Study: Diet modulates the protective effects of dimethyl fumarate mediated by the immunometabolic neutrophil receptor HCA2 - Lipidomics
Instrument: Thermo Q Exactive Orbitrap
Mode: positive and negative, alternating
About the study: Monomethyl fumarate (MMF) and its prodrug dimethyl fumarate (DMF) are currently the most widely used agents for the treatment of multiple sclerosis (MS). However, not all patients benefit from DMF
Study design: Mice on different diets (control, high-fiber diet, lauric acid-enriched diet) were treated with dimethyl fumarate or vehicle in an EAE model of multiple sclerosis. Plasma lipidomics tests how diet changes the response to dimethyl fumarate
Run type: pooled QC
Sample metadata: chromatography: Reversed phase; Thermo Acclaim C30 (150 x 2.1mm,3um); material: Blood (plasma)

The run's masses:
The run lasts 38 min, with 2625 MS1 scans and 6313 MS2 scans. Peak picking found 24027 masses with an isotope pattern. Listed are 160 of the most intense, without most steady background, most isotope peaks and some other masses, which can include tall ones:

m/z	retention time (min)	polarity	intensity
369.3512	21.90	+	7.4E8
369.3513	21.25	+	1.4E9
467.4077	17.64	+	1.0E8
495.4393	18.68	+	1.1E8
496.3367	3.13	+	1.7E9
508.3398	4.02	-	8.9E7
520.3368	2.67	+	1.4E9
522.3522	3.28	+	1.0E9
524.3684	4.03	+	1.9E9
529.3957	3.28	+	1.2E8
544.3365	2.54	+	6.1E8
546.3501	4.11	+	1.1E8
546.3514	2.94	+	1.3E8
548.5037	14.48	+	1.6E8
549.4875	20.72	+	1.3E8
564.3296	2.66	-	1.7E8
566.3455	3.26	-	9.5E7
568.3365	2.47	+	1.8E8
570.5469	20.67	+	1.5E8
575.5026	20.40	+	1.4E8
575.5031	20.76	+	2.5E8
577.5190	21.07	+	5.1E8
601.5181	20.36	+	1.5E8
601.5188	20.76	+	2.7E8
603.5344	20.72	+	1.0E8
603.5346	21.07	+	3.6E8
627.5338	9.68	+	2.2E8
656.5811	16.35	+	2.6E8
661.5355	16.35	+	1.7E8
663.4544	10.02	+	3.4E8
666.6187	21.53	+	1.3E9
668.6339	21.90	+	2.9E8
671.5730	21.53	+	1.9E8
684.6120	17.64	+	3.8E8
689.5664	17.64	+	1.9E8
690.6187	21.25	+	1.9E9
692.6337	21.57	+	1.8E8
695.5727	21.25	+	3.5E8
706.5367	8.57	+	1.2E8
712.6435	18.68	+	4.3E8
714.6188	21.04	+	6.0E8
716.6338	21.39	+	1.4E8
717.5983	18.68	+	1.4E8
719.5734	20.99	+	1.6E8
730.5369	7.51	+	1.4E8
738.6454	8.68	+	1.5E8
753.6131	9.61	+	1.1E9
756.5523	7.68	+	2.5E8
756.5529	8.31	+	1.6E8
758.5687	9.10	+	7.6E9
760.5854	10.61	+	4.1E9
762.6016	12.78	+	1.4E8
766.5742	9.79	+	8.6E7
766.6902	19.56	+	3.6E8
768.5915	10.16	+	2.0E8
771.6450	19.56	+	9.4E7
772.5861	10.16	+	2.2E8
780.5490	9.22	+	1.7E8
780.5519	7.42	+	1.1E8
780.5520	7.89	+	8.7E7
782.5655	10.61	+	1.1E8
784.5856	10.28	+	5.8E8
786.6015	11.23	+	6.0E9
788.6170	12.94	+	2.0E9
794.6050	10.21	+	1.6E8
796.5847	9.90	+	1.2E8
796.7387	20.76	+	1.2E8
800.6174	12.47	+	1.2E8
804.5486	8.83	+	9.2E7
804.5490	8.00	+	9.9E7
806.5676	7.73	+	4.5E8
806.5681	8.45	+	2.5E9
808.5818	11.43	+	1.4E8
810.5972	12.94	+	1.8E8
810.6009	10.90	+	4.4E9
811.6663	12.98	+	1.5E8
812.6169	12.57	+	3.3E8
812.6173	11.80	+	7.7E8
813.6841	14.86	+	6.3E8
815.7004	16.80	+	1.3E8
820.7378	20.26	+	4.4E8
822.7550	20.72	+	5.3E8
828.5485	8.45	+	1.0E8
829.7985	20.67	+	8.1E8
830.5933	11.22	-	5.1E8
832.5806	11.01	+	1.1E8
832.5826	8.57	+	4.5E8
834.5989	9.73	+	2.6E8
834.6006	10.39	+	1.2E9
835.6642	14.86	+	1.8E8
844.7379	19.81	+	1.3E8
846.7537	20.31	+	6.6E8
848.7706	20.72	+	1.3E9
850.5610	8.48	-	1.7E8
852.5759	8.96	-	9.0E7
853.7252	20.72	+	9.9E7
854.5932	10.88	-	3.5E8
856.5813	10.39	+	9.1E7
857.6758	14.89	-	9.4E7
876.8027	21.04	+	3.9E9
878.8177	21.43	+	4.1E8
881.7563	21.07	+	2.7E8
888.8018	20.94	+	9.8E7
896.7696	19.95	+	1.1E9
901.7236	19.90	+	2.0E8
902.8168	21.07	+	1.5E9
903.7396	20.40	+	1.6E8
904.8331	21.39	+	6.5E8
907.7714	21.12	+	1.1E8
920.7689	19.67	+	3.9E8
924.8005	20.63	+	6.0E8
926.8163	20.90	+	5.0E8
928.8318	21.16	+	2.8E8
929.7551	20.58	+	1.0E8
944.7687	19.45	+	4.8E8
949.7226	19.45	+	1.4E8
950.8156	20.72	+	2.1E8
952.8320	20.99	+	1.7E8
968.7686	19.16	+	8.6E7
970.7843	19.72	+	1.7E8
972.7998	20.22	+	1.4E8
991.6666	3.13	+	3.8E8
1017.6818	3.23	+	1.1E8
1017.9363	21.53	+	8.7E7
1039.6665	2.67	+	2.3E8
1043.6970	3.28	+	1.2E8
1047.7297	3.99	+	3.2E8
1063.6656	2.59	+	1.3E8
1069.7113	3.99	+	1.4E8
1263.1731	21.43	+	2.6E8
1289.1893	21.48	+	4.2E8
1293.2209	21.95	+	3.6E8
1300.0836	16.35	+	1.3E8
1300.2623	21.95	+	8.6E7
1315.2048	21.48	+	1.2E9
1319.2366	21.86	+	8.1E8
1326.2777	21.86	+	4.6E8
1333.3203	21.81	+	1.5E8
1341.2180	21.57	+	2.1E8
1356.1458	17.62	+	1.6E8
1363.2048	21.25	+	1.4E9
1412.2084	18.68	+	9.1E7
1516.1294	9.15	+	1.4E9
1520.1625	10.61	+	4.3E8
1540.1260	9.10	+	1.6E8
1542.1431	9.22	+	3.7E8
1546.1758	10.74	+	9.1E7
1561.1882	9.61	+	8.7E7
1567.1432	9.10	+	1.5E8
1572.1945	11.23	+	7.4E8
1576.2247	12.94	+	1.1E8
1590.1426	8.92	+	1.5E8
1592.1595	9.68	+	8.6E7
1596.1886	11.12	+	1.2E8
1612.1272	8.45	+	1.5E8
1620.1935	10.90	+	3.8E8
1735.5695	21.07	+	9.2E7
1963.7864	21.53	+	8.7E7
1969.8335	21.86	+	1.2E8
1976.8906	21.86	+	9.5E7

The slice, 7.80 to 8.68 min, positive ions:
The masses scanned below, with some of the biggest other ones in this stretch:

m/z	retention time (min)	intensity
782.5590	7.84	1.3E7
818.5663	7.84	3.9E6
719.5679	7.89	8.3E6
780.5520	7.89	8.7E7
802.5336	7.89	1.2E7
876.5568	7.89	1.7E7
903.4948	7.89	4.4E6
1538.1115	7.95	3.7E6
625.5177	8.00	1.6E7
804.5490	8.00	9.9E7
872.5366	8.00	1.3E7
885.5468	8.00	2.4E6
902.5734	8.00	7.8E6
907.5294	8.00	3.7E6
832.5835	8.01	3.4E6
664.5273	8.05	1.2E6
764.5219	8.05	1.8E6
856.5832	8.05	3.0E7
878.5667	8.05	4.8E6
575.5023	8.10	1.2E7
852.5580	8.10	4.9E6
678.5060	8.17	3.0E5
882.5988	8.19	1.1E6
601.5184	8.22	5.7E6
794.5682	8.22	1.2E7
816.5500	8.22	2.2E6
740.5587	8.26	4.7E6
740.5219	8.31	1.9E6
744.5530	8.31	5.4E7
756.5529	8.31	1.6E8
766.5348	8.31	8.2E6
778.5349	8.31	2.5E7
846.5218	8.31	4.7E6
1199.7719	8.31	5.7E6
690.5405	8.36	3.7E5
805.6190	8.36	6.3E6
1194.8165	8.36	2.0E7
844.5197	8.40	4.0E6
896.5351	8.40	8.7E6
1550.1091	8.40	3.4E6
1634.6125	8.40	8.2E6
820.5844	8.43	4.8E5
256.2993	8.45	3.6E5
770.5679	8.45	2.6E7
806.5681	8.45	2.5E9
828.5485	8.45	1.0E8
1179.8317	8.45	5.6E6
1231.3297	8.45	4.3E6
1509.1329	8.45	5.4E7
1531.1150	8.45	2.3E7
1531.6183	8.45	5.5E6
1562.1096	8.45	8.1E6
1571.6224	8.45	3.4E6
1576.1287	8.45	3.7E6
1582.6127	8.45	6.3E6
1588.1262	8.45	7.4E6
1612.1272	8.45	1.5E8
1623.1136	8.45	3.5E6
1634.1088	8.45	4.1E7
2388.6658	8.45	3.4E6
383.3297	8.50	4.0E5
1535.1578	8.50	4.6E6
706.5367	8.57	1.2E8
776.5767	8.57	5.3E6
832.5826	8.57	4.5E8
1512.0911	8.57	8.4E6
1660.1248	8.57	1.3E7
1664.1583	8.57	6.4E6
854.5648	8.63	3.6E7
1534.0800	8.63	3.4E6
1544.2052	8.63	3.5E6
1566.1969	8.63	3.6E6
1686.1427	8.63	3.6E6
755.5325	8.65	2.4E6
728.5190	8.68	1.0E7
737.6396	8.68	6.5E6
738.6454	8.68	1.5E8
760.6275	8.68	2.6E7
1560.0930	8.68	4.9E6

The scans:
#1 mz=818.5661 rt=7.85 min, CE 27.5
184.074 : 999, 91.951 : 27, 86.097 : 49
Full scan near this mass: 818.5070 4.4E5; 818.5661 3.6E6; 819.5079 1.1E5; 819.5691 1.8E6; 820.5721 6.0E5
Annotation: The ion is C47H81NO8P+. Confidence 0.94. Class: Glycerophospholipids.
Annotated peaks: m/z 86.097 C5H12N+ | m/z 184.074 C5H15NO4P+

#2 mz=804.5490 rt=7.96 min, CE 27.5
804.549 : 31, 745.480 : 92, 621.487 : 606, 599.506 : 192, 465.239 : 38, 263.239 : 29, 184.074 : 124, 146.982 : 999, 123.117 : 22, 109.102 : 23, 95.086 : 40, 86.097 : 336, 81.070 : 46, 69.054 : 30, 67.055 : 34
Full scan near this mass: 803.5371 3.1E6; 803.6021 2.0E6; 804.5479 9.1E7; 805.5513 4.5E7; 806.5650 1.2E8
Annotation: The ion is C44H80NNaO8P+. Confidence 0.96.
Annotated peaks: m/z 81.070 C6H9+ | m/z 86.097 C5H12N+ | m/z 146.982 C2H5NaO4P+ | m/z 745.480 C41H71NaO8P+ | m/z 804.549 C44H80NNaO8P+ precursor

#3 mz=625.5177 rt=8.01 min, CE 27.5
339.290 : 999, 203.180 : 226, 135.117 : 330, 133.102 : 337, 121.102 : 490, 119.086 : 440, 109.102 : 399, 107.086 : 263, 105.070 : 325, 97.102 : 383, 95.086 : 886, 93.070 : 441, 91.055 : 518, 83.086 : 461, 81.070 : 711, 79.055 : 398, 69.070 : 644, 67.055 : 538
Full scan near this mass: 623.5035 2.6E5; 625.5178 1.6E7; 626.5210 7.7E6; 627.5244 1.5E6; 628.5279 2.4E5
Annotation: The ion is C41H69O4+. Confidence 0.99.
Annotated peaks: m/z 67.055 C5H7+ | m/z 69.070 C5H9+ | m/z 79.055 C6H7+ | m/z 81.070 C6H9+ | m/z 83.086 C6H11+ | m/z 91.055 C7H7+ | m/z 93.070 C7H9+ | m/z 95.086 C7H11+ | m/z 97.102 C7H13+ | m/z 105.070 C8H9+ | m/z 107.086 C8H11+ | m/z 109.102 C8H13+ | m/z 119.086 C9H11+ | m/z 121.102 C9H13+ | m/z 133.102 C10H13+ | m/z 135.117 C10H15+ | m/z 203.180 C15H23+ | m/z 339.290 C21H39O3+

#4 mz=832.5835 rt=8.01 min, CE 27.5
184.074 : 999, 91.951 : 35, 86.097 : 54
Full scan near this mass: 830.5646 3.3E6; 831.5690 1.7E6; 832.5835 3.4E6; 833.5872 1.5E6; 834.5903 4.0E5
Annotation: [M+H]+ of PC 40:7, C48H82NO8P (rule-based lipid annotation).
Annotated peaks: m/z 86.097 C5H12N+ | m/z 184.074 C5H15NO4P+

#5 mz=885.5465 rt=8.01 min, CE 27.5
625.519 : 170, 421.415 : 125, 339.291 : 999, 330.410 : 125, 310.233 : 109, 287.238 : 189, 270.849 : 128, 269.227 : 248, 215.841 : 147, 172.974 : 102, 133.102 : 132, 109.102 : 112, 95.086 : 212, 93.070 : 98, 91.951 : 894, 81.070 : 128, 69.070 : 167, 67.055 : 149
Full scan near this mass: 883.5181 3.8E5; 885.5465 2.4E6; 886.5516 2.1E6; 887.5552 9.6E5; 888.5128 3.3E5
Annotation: Likely the lipid PI 38:5 (C47H81O13P, [M+H]+). Confidence 0.88.
Annotated peaks: m/z 67.055 C5H7+ | m/z 69.070 C5H9+ | m/z 81.070 C6H9+ | m/z 93.070 C7H9+ | m/z 95.086 C7H11+ | m/z 109.102 C8H13+ | m/z 133.102 C10H13+ | m/z 269.227 C20H29+ | m/z 287.238 C20H31O+ | m/z 339.291 C21H39O3+

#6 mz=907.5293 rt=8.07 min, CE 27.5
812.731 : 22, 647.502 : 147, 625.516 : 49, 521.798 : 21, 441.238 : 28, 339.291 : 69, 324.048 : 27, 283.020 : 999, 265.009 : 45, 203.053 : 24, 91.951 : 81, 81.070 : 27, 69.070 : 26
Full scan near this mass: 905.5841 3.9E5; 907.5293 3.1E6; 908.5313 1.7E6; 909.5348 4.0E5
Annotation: Appears at about the same time as scan 5, and together they fit one molecule, C47H81O13P, as [M+H]+ there and [M+Na]+ here. So this ion is probably C47H81NaO13P+.
Annotated peaks: m/z 265.009 C6H11NaO8P+

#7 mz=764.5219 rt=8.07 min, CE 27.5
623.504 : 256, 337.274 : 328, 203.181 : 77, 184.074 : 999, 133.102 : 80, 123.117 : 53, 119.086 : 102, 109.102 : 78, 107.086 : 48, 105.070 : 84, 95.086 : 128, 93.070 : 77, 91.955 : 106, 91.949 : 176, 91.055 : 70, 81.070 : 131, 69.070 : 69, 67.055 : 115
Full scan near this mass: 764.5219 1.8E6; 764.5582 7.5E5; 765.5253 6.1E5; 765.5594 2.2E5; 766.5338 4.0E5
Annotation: The ion is C43H75NO8P+. Confidence 1.00. Class: Glycerophospholipids.
Annotated peaks: m/z 67.055 C5H7+ | m/z 69.070 C5H9+ | m/z 81.070 C6H9+ | m/z 91.055 C7H7+ | m/z 93.070 C7H9+ | m/z 95.086 C7H11+ | m/z 105.070 C8H9+ | m/z 107.086 C8H11+ | m/z 109.102 C8H13+ | m/z 119.086 C9H11+ | m/z 123.117 C9H15+ | m/z 133.102 C10H13+ | m/z 184.074 C5H15NO4P+ | m/z 203.181 C15H23+ | m/z 337.274 C21H37O3+ | m/z 623.504 C41H67O4+

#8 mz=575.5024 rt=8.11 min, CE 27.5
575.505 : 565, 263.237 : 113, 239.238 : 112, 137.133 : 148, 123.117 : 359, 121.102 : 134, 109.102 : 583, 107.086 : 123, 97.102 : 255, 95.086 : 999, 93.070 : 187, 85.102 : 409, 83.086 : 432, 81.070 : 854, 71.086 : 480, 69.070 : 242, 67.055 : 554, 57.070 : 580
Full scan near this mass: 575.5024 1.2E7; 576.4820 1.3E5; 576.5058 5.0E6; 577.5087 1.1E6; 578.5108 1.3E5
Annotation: C37H67O4+; most likely C37H68O5 as [M+H-H2O]+. No structure assigned. Confidence 0.95.
Annotated peaks: m/z 57.070 C4H9+ | m/z 67.055 C5H7+ | m/z 69.070 C5H9+ | m/z 71.086 C5H11+ | m/z 81.070 C6H9+ | m/z 83.086 C6H11+ | m/z 85.102 C6H13+ | m/z 93.070 C7H9+ | m/z 95.086 C7H11+ | m/z 97.102 C7H13+ | m/z 107.086 C8H11+ | m/z 109.102 C8H13+ | m/z 121.102 C9H13+ | m/z 123.117 C9H15+ | m/z 137.133 C10H17+ | m/z 239.238 C16H31O+ | m/z 263.237 C18H31O+ | m/z 575.505 C37H67O4+ precursor

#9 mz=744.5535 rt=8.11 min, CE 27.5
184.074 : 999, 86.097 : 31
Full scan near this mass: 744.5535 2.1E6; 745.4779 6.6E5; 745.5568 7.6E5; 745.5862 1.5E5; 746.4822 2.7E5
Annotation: C41H79NO8P+; most likely C41H78NO8P as [M+H]+. No structure assigned. Confidence 0.93.
Annotated peaks: m/z 184.074 C5H15NO4P+

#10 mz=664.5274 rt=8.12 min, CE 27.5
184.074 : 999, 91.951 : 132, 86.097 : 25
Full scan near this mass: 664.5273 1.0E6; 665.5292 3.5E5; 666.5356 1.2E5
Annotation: Level 3: PC O-28:0 | C36H74NO7P | [M+H]+.
Annotated peaks: m/z 184.074 C5H15NO4P+

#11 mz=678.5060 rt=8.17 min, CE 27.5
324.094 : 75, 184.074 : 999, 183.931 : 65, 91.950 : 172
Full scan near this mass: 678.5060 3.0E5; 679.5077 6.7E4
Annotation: Likely the lipid PC 28:0 (C36H72NO8P, [M+H]+). Confidence 0.82.
Annotated peaks: m/z 184.074 C5H15NO4P+

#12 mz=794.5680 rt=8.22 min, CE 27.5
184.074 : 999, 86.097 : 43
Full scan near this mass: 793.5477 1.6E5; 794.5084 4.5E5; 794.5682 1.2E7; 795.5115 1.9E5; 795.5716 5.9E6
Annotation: C45H81NO8P+; most likely C45H80NO8P as [M+H]+. No structure assigned. Confidence 1.00.
Annotated peaks: m/z 86.097 C5H12N+ | m/z 184.074 C5H15NO4P+

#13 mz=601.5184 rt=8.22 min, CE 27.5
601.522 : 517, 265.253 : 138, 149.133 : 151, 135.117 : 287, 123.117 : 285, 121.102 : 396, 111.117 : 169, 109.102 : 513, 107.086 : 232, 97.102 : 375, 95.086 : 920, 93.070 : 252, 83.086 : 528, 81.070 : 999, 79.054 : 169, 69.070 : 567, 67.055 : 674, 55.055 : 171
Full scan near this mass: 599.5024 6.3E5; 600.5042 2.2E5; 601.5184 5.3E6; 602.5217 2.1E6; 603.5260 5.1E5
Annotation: C39H69O4+; most likely C39H70O5 as [M+H-H2O]+. No structure assigned. Confidence 0.90. Class: Glycerolipids.
Annotated peaks: m/z 55.055 C4H7+ | m/z 67.055 C5H7+ | m/z 69.070 C5H9+ | m/z 79.054 C6H7+ | m/z 81.070 C6H9+ | m/z 83.086 C6H11+ | m/z 93.070 C7H9+ | m/z 95.086 C7H11+ | m/z 97.102 C7H13+ | m/z 107.086 C8H11+ | m/z 109.102 C8H13+ | m/z 111.117 C8H15+ | m/z 121.102 C9H13+ | m/z 123.117 C9H15+ | m/z 135.117 C10H15+ | m/z 149.133 C11H17+ | m/z 265.253 C18H33O+ | m/z 601.522 C39H69O4+ precursor

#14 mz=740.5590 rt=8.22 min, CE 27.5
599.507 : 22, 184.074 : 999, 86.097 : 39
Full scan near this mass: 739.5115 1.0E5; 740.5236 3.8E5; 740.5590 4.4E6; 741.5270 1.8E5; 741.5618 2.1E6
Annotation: Level 3: PC O-34:4 | C42H78NO7P | [M+H]+. Sum composition; the individual chains are not resolved.
Annotated peaks: m/z 184.074 C5H15NO4P+

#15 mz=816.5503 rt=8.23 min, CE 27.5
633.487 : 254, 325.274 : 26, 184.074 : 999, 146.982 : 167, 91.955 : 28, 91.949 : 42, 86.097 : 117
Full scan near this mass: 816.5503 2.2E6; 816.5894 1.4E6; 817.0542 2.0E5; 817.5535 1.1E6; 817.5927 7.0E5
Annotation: Comes out with scan 12, and together they fit one molecule, C45H80NO8P, as [M+H]+ there and [M+Na]+ here. So this ion is probably C45H80NNaO8P+.
Annotated peaks: m/z 86.097 C5H12N+ | m/z 146.982 C2H5NaO4P+

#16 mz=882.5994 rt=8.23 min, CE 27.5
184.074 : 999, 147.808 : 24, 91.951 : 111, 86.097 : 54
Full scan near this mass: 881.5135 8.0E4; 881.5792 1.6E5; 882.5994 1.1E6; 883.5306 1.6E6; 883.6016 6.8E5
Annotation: C52H85NO8P+; most likely C52H84NO8P as [M+H]+. No structure assigned. Confidence 0.79.
Annotated peaks: m/z 86.097 C5H12N+ | m/z 184.074 C5H15NO4P+

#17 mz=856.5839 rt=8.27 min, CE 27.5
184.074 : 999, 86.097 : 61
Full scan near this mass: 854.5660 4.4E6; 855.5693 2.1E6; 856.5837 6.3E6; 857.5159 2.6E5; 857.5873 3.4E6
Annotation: Level 3: PC 42:9 | C50H82NO8P | [M+H]+. Sum composition; the individual chains are not resolved.
Annotated peaks: m/z 86.097 C5H12N+ | m/z 184.074 C5H15NO4P+

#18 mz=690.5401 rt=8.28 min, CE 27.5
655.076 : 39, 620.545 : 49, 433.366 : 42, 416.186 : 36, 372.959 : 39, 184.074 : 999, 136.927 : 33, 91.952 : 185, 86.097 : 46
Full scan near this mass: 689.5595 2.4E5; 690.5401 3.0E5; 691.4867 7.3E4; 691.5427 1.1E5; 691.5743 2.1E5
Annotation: Level 3: PC O-30:1 | C38H76NO7P | [M+H]+. Only the total of carbons and double bonds is known.
Annotated peaks: m/z 86.097 C5H12N+ | m/z 184.074 C5H15NO4P+

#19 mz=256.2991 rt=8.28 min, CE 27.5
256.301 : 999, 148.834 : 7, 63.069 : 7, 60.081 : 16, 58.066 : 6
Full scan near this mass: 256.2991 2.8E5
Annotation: The ion is C17H38N+. Confidence 0.97. Class: Organonitrogen compounds.
Annotated peaks: m/z 58.066 C3H8N+ | m/z 60.081 C3H10N+ | m/z 256.301 C17H38N+ precursor

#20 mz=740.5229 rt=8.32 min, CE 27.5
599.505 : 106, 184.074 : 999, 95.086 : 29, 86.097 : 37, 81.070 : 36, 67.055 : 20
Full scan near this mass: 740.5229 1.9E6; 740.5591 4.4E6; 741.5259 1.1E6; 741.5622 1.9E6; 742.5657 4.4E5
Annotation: The ion is C41H75NO8P+. Confidence 1.00. Class: Glycerophospholipids.
Annotated peaks: m/z 184.074 C5H15NO4P+ | m/z 599.505 C39H67O4+

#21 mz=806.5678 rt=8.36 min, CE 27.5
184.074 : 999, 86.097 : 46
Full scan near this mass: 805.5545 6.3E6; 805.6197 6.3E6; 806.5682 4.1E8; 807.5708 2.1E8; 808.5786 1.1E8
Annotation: Lipid PC 38:6 (C46H80NO8P, [M+H]+); chains and positions are not fixed. Confidence 0.97.
Annotated peaks: m/z 86.097 C5H12N+ | m/z 184.074 C5H15NO4P+

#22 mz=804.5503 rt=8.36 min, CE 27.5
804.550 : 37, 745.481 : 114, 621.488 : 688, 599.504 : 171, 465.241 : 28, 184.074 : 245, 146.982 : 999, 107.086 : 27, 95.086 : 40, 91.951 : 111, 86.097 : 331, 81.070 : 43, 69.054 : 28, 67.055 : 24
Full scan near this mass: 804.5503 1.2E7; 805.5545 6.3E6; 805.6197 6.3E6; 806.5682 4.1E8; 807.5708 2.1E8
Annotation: C44H80NNaO8P+; most likely C44H80NO8P as [M+Na]+. No structure assigned. Confidence 0.94.
Annotated peaks: m/z 81.070 C6H9+ | m/z 86.097 C5H12N+ | m/z 146.982 C2H5NaO4P+ | m/z 745.481 C41H71NaO8P+ | m/z 804.550 C44H80NNaO8P+ precursor

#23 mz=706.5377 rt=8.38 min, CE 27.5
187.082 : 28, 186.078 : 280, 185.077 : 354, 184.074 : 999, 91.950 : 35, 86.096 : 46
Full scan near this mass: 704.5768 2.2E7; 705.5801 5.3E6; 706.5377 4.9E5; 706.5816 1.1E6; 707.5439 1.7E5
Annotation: Tentative composition C38H77NO8P+. Another ion of the same compound would help confirm this. Confidence 0.56. The spectrum may be mixed.
Annotated peaks: m/z 86.096 C5H12N+ | m/z 184.074 C5H15NO4P+

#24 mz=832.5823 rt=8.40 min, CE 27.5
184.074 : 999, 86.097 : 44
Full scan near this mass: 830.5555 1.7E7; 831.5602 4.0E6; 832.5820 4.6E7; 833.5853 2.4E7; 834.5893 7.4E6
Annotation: PC 40:7, C48H82NO8P, [M+H]+; phosphatidylcholine by its class-specific fragments. Sum composition; the individual chains are not resolved.
Annotated peaks: m/z 86.097 C5H12N+ | m/z 184.074 C5H15NO4P+

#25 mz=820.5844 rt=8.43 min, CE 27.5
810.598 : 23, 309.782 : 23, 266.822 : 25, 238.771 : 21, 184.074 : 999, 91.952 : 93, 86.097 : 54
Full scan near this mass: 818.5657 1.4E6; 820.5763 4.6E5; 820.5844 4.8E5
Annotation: The ion is C47H83NO8P+. Confidence 0.97.
Annotated peaks: m/z 86.097 C5H12N+ | m/z 184.074 C5H15NO4P+

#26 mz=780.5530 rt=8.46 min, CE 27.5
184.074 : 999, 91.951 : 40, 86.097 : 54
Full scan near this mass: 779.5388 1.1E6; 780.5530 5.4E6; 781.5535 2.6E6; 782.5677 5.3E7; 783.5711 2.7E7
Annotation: Fragments are those of a phosphatidylcholine. Mass fits PC 36:5, C44H78NO8P, as [M+H]+. Sum composition; the individual chains are not resolved.
Annotated peaks: m/z 86.097 C5H12N+ | m/z 184.074 C5H15NO4P+

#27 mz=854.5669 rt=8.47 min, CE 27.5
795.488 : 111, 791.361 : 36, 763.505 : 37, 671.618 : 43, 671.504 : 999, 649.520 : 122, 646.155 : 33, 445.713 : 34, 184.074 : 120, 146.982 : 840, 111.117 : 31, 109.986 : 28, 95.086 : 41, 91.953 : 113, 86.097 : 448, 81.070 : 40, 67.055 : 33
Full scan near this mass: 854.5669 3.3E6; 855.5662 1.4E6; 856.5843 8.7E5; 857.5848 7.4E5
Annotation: Comes out with scan 24, and the two masses fit one molecule, C48H82NO8P, as [M+H]+ there and [M+Na]+ here. That would make the ion C48H82NNaO8P+.
Annotated peaks: m/z 86.097 C5H12N+ | m/z 95.086 C7H11+ | m/z 146.982 C2H5NaO4P+

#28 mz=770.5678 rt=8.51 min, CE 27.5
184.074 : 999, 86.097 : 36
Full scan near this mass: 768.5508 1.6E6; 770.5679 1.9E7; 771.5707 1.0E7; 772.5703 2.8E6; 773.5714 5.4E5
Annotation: The ion is C43H81NO8P+. Confidence 0.99.
Annotated peaks: m/z 184.074 C5H15NO4P+

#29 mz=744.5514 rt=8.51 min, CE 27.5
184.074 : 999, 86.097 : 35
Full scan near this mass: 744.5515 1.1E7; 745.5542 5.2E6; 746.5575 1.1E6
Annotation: C41H79NO8P+; most likely C41H78NO8P as [M+H]+. No structure assigned. Confidence 1.00.
Annotated peaks: m/z 184.074 C5H15NO4P+

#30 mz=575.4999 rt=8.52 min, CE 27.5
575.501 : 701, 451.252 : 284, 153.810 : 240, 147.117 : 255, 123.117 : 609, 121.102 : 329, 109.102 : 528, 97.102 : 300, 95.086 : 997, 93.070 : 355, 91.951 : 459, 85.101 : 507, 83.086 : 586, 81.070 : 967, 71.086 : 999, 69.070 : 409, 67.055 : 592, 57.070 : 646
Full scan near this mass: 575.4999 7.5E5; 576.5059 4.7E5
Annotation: C37H67O4+; most likely C37H68O5 as [M+H-H2O]+. No structure assigned. Confidence 0.91.
Annotated peaks: m/z 57.070 C4H9+ | m/z 67.055 C5H7+ | m/z 69.070 C5H9+ | m/z 71.086 C5H11+ | m/z 81.070 C6H9+ | m/z 83.086 C6H11+ | m/z 85.101 C6H13+ | m/z 93.070 C7H9+ | m/z 95.086 C7H11+ | m/z 97.102 C7H13+ | m/z 109.102 C8H13+ | m/z 121.102 C9H13+ | m/z 123.117 C9H15+ | m/z 147.117 C11H15+ | m/z 575.501 C37H67O4+ precursor

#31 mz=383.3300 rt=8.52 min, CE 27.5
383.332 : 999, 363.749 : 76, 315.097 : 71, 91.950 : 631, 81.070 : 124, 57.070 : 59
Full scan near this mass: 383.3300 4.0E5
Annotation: Low-mass fragments fit 81.070 C6H9+, 57.070 C4H9+.

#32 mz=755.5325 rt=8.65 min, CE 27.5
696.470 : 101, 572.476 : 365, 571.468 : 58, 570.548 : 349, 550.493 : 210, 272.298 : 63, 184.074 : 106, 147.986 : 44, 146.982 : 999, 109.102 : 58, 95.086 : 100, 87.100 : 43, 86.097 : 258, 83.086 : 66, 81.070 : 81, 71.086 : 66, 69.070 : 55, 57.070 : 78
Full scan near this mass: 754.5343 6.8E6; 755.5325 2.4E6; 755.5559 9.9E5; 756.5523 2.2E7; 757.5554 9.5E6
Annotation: Low-mass fragments fit 109.102 C8H13+, 95.086 C7H11+, 86.097 C5H12N+, 83.086 C6H11+, 81.070 C6H9+, 71.086 C5H11+, 69.070 C5H9+, 57.070 C4H9+.

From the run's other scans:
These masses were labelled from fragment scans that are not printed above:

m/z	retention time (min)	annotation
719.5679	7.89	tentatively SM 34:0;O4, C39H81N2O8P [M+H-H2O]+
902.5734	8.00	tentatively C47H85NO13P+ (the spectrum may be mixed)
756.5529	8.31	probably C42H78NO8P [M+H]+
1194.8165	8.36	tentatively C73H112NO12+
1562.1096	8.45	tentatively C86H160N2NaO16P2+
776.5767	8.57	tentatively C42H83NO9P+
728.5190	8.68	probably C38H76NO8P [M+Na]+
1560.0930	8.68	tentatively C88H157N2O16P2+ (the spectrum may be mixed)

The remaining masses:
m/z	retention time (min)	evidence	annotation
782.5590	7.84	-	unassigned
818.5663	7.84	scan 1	C47H81NO8P+
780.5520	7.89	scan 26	PC 36:5, C44H78NO8P [M+H]+
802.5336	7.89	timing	probably [M+Na]+ of the molecule that gives 780.5520 (PC 36:5)
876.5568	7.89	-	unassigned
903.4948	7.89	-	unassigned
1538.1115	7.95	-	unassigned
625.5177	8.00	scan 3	C41H69O4+
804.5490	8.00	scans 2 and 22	probably C44H80NO8P [M+Na]+
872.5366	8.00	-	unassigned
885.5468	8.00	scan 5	likely PI 38:5, C47H81O13P [M+H]+
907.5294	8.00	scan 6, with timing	probably [M+Na]+ of the molecule that gives 885.5468 (likely PI 38:5)
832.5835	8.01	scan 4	PC 40:7, C48H82NO8P [M+H]+
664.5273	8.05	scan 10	PC O-28:0, C36H74NO7P [M+H]+
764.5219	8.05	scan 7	C43H75NO8P+
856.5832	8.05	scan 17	PC 42:9, C50H82NO8P [M+H]+
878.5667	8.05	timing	probably [M+Na]+ of the molecule that gives 856.5832 (PC 42:9)
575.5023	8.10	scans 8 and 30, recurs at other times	probably C37H68O5 [M+H-H2O]+ (perhaps background, or a peak's tail)
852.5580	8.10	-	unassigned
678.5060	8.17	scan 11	likely PC 28:0, C36H72NO8P [M+H]+
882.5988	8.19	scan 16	probably C52H84NO8P [M+H]+
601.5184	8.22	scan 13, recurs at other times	probably C39H70O5 [M+H-H2O]+ (perhaps background, or a peak's tail)
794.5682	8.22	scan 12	probably C45H80NO8P [M+H]+
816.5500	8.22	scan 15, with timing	probably [M+Na]+ of the molecule that gives 794.5682 (C45H80NO8P)
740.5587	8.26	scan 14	PC O-34:4, C42H78NO7P [M+H]+
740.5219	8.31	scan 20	C41H75NO8P+
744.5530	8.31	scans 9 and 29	probably C41H78NO8P [M+H]+
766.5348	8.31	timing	probably [M+Na]+ of the molecule that gives 744.5530 (C41H78NO8P)
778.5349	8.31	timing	probably [M+Na]+ of the molecule that gives 756.5529 (C42H78NO8P)
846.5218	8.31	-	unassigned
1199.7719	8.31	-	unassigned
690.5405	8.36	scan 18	PC O-30:1, C38H76NO7P [M+H]+
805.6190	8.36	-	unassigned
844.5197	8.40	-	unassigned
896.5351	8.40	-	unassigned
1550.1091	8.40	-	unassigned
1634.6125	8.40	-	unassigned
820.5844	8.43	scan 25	C47H83NO8P+
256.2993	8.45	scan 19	C17H38N+
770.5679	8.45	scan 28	C43H81NO8P+
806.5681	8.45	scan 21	PC 38:6, C46H80NO8P [M+H]+
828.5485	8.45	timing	probably [M+Na]+ of the molecule that gives 806.5681 (PC 38:6)
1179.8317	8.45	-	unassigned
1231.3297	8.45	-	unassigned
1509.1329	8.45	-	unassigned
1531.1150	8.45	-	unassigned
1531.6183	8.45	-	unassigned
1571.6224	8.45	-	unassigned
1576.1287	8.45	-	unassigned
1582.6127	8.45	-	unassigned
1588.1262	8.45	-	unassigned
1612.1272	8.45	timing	probably [2M+H]+ of the molecule that gives 806.5681 (PC 38:6)
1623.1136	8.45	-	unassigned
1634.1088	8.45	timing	probably [2M+Na]+ of the molecule that gives 806.5681 (PC 38:6)
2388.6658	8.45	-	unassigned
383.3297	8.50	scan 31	unassigned
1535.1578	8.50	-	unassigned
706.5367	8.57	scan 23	tentatively C38H77NO8P+ (the spectrum may be mixed)
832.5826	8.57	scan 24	PC 40:7, C48H82NO8P [M+H]+
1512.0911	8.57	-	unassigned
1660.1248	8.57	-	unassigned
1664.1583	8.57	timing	probably [2M+H]+ of the molecule that gives 832.5826 (PC 40:7)
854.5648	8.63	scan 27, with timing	probably [M+Na]+ of the molecule that gives 832.5826 (PC 40:7)
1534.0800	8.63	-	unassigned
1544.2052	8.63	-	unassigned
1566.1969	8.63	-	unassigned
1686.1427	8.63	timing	probably [2M+Na]+ of the molecule that gives 832.5826 (PC 40:7)
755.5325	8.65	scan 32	unassigned
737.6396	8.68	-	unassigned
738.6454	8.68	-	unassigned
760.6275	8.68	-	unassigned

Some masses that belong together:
- At 7.89 min, 2 masses probably come from one molecule, PC 36:5 (C44H78NO8P): 780.5520 [M+H]+ and 802.5336 [M+Na]+.
- At 8.00 min, 2 masses probably come from one molecule, likely PI 38:5 (C47H81O13P): 885.5468 [M+H]+ and 907.5294 [M+Na]+.
- At 8.05 min, 2 masses probably come from one molecule, PC 42:9 (C50H82NO8P): 856.5832 [M+H]+ and 878.5667 [M+Na]+.
- At 8.22 min, 2 masses probably come from one molecule, C45H80NO8P: 794.5682 [M+H]+ and 816.5500 [M+Na]+.
- At 8.31 min, 2 masses probably come from one molecule, C41H78NO8P: 744.5530 [M+H]+ and 766.5348 [M+Na]+.
- At 8.31 min, 2 masses probably come from one molecule, C42H78NO8P: 756.5529 [M+H]+ and 778.5349 [M+Na]+.
- At 8.45 min, 4 masses probably come from one molecule, PC 38:6 (C46H80NO8P): 806.5681 [M+H]+, 828.5485 [M+Na]+, 1612.1272 [2M+H]+ and 1634.1088 [2M+Na]+.
- At 8.57 min, 4 masses probably come from one molecule, PC 40:7 (C48H82NO8P): 832.5826 [M+H]+, 854.5648 [M+Na]+, 1664.1583 [2M+H]+ and 1686.1427 [2M+Na]+.